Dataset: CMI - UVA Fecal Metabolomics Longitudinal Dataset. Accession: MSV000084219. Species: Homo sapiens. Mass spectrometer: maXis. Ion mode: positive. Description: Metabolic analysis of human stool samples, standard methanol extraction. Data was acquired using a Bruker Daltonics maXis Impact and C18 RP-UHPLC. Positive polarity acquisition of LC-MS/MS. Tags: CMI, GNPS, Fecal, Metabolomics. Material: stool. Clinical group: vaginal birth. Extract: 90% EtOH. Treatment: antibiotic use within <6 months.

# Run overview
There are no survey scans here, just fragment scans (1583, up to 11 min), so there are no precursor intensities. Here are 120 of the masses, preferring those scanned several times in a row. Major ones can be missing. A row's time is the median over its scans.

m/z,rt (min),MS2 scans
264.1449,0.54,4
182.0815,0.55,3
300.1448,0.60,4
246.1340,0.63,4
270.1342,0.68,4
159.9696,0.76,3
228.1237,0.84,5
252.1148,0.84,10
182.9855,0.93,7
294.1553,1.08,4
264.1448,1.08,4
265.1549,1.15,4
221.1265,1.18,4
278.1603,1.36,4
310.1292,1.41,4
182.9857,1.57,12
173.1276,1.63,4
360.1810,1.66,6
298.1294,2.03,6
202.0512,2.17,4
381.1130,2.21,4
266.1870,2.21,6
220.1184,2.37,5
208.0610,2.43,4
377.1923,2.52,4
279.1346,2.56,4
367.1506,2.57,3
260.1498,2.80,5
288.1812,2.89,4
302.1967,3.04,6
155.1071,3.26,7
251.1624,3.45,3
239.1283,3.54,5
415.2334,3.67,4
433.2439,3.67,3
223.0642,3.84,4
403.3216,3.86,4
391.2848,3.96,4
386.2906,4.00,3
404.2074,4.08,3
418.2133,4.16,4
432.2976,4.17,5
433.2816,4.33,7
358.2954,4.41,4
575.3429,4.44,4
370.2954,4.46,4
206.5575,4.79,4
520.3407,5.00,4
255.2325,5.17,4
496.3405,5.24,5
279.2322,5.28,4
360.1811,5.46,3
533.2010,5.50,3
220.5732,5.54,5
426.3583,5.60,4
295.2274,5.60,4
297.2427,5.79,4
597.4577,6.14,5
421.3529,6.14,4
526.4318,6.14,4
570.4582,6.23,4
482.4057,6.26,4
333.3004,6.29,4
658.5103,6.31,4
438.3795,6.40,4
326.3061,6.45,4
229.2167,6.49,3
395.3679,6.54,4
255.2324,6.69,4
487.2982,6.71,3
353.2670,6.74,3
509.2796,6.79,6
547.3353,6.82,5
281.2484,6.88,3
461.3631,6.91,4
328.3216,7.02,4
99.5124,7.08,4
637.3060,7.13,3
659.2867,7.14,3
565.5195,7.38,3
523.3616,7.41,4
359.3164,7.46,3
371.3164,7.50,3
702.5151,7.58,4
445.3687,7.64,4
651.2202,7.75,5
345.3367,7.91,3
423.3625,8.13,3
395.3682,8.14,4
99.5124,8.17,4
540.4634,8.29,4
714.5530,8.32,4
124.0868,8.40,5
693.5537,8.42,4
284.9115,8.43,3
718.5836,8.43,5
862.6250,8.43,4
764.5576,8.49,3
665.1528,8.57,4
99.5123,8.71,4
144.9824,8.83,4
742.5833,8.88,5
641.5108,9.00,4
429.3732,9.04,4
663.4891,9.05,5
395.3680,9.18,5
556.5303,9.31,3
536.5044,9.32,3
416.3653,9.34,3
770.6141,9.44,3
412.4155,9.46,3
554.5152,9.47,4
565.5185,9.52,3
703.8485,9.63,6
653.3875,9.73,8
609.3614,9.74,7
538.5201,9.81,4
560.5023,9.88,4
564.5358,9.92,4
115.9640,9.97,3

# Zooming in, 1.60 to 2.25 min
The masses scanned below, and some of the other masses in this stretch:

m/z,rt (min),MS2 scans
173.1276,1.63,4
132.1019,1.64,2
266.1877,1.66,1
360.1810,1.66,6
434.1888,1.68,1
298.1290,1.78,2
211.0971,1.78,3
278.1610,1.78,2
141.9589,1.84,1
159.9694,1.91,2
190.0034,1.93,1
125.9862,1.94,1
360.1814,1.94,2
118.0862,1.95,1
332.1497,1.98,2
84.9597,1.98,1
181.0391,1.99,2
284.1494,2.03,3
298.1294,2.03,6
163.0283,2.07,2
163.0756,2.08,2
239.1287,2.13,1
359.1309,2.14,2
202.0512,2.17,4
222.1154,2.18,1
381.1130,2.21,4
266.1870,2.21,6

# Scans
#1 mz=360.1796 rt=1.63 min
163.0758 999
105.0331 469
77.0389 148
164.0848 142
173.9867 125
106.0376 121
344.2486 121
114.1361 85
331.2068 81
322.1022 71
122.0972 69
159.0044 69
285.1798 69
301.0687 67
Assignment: Ion formula probably C20H26NO5+. A better scan would help confirm this.

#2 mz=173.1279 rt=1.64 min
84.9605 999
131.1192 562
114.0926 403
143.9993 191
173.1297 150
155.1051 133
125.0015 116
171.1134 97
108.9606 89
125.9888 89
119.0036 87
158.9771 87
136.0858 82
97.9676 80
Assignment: Ion formula probably C8H17N2O2+. A better scan would help confirm this. Much of the strong signal is not assigned to this ion.

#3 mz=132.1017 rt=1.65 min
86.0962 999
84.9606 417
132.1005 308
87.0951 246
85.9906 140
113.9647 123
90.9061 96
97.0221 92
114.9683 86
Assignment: Tentatively Leucine, CC(C)CC(N)C(=O)O or a related isomer (C6H13NO2, [M+H]+). A better scan would help confirm this.

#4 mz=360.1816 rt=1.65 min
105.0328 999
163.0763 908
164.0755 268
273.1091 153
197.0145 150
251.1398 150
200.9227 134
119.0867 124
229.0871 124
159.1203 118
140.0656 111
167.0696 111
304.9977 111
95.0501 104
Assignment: Peaks explained: 229.0871 C14H13O3+, 167.0696 C9H11O3+, 163.0763 C10H11O2+, 105.0328 C7H5O+, 95.0501 C6H7O+. Ion formula probably C20H26NO5+.

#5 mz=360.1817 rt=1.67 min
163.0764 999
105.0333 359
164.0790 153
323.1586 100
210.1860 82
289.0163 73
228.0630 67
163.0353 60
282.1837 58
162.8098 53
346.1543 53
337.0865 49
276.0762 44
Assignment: Composition C20H26NO5+; not identified further. A better scan would help confirm this.

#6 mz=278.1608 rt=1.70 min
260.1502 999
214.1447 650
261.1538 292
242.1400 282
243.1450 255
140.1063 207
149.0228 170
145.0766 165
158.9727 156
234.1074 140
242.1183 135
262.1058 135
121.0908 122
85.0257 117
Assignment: Ion C12H24NO6+, likely [M+H]+ of C12H23NO6; structure open. A better scan would help confirm this.

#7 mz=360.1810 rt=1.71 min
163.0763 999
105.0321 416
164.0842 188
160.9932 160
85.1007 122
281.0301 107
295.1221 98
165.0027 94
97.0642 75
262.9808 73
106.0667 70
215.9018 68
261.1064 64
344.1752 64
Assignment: Composition C20H26NO5+; not identified further. A better scan would help confirm this.

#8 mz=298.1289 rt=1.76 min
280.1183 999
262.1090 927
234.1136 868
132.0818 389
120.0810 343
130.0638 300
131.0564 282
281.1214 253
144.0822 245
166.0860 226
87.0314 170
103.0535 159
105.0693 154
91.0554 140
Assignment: Ion formula probably C14H20NO6+. A better scan would help confirm this.

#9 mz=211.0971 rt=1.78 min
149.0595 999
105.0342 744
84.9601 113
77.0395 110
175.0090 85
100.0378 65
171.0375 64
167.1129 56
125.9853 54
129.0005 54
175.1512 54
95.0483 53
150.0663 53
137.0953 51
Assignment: Assigned ions: 149.0595 C9H9O2+, 105.0342 C7H5O+. Ion C11H15O4+, likely [M+H]+ of C11H14O4; structure open.
Ranked candidates for C11H14O4 [M+H]+: 2-(2-Hydroxyethoxy)ethyl benzoate, O=C(OCCOCCO)c1ccccc1, p=34%; 2-(methoxymethoxy)ethyl benzoate, COCOCCOC(=O)c1ccccc1, p=4%; none of these, p=62%

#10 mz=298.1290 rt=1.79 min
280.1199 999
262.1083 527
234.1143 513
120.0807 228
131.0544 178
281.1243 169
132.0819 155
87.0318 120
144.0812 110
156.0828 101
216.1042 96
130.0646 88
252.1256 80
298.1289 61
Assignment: Composition C14H20NO6+; not identified further. A better scan would help confirm this.

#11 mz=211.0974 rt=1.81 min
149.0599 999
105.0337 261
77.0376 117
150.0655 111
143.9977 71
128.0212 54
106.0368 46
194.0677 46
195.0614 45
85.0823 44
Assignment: [M+H]+ of C11H14O4, probably 2-(2-Hydroxyethoxy)ethyl benzoate, O=C(OCCOCCO)c1ccccc1. Likely class: Benzene and substituted derivatives. A better scan would help confirm this.
Ranked candidates for C11H14O4 [M+H]+: 2-(2-Hydroxyethoxy)ethyl benzoate, O=C(OCCOCCO)c1ccccc1, p=76%; none of these, p=24%

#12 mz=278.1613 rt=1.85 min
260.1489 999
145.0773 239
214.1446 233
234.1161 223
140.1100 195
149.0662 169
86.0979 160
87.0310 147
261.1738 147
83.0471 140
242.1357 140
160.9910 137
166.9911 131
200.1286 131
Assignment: Ion formula probably C12H24NO6+. A better scan would help confirm this. Much of the strong signal is not assigned to this ion.

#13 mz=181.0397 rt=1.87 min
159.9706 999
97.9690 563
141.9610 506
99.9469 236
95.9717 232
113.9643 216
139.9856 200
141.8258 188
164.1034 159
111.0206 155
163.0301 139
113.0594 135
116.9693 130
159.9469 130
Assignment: Likely inorganic or metal-containing ion.

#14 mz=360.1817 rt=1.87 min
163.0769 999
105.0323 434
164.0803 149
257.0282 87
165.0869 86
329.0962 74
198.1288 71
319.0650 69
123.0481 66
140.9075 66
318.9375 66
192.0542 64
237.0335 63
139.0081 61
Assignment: Composition C20H26NO5+; not identified further. A better scan would help confirm this.

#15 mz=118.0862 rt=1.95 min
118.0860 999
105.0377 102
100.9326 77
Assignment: Composition C5H12NO2+; not identified further. A better scan would help confirm this.

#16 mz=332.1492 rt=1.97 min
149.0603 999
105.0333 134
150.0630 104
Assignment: Fragment formulas: 149.0603 C9H9O2+, 105.0333 C7H5O+. C18H18O5, seen as [M+NH4]+; assigned to Diethylene glycol dibenzoate, O=C(OCCOCCOC(=O)c1ccccc1)c1ccccc1. Likely class: Benzene and substituted derivatives.
Ranked candidates for C18H18O5 [M+NH4]+: Diethylene glycol dibenzoate, O=C(OCCOCCOC(=O)c1ccccc1)c1ccccc1, p=97%; none of these, p=3%

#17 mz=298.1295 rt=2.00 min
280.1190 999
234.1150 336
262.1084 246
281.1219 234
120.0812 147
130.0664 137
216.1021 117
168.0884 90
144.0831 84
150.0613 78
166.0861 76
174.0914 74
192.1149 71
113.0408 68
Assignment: Ion formula probably C14H20NO6+.

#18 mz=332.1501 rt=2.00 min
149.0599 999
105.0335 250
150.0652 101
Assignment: C18H18O5, seen as [M+NH4]+; assigned to Diethylene glycol dibenzoate, O=C(OCCOCCOC(=O)c1ccccc1)c1ccccc1. Likely class: Benzene and substituted derivatives. A better scan would help confirm this.
Ranked candidates for C18H18O5 [M+NH4]+: Diethylene glycol dibenzoate, O=C(OCCOCCOC(=O)c1ccccc1)c1ccccc1, p=91%; none of these, p=9%

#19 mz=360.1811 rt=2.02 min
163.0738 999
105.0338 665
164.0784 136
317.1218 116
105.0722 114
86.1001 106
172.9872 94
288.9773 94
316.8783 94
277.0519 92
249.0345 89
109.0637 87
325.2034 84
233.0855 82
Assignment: Composition C20H26NO5+; not identified further.

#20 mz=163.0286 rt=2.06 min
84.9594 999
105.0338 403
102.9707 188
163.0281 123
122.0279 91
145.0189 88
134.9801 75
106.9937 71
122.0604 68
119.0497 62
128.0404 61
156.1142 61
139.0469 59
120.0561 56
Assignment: Likely inorganic or metal-containing ion.

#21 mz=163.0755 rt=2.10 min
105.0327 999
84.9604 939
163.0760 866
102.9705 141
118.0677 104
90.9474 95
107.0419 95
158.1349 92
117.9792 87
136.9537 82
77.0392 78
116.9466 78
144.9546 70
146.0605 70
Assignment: Composition C10H11O2+; not identified further. A better scan would help confirm this.

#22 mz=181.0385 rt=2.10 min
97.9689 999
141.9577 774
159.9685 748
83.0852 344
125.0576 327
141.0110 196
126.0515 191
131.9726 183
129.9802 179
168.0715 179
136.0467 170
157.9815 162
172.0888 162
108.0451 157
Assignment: Likely inorganic or metal-containing ion. A better scan would help confirm this.

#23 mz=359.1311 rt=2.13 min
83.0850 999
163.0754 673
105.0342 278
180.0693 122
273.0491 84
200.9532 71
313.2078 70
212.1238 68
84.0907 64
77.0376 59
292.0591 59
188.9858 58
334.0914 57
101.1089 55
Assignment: Peaks explained: 163.0754 C10H11O2+, 105.0342 C7H5O+, 83.0850 C6H11+. Ion formula probably C20H23O4S+.

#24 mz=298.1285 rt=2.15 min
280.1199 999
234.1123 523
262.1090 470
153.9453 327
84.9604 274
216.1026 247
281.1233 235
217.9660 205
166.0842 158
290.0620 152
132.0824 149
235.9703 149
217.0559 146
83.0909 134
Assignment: Assigned product ions: 234.1123 C13H16NO3+, 216.1026 C13H14NO2+. Ion formula probably C14H20NO6+.

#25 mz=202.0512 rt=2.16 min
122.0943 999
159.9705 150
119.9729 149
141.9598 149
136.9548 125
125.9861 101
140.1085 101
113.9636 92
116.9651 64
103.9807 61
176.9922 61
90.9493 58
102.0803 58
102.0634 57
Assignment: Fragment formulas: 122.0943 C6H13NNa+, 103.9807 C2H2NO2S+. [M+Na]+ of C6H13NO3S; best candidate, uncertain: Cyclamate, O=S(=O)(O)NC1CCCCC1. Likely class: Organic sulfuric acids and derivatives.
Ranked candidates for C6H13NO3S [M+Na]+: Cyclamate, O=S(=O)(O)NC1CCCCC1, p=58%; none of these, p=42%

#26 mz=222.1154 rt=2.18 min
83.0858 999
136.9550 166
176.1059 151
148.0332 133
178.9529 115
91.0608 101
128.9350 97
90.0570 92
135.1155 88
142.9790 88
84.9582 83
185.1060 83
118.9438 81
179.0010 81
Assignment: Composition C9H18NO5+; not identified further. What was isolated is the M+2 isotope of that ion.

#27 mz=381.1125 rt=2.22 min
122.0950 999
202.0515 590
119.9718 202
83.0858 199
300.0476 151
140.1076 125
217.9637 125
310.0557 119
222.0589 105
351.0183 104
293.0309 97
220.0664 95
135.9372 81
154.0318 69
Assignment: Appears at about the same time as scan 25, and the two masses fit one molecule, C6H13NO3S, as [M+Na]+ there and [2M+Na]+ here. [2M+Na]+ of C6H13NO3S; best candidate, uncertain: Cyclamate, O=S(=O)(O)NC1CCCCC1. This ion alone may not settle the call.

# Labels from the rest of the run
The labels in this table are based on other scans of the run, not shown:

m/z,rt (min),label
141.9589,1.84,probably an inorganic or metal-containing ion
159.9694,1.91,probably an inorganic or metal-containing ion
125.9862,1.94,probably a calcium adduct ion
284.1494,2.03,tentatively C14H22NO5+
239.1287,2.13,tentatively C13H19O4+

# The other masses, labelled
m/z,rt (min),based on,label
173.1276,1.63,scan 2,tentatively C8H17N2O2+ (the spectrum may be mixed)
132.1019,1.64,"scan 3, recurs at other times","tentatively Leucine or an isomer, C6H13NO2 [M+H]+ (perhaps background, or a peak's tail)"
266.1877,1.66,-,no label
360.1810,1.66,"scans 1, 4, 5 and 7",tentatively C20H26NO5+
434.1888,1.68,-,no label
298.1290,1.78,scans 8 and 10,tentatively C14H20NO6+
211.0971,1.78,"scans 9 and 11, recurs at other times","likely 2-(2-Hydroxyethoxy)ethyl benzoate, C11H14O4 [M+H]+, usually a lab contaminant (perhaps background, or a peak's tail)"
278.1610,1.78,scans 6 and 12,probably C12H23NO6 [M+H]+
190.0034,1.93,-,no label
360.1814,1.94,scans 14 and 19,probably C20H26NO5+
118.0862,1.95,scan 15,probably C5H12NO2+
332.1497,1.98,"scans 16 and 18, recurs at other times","Diethylene glycol dibenzoate, C18H18O5 [M+NH4]+, usually a lab contaminant (perhaps background, or a peak's tail)"
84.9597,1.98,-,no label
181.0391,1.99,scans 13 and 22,probably an inorganic or metal-containing ion
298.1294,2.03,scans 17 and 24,tentatively C14H20NO6+
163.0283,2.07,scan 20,probably an inorganic or metal-containing ion
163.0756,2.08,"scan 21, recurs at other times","probably C10H11O2+ (perhaps background, or a peak's tail)"
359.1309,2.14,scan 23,tentatively C20H23O4S+
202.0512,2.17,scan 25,"tentatively Cyclamate, C6H13NO3S [M+Na]+"
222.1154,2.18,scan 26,perhaps an isotope peak of C9H18NO5+
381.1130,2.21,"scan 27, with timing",probably [2M+Na]+ of the molecule that gives 202.0512 (tentatively Cyclamate)
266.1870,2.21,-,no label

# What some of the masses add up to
- At 2.17 min, 2 masses probably come from one molecule, tentatively Cyclamate (C6H13NO3S): 202.0512 [M+Na]+ and 381.1130 [2M+Na]+.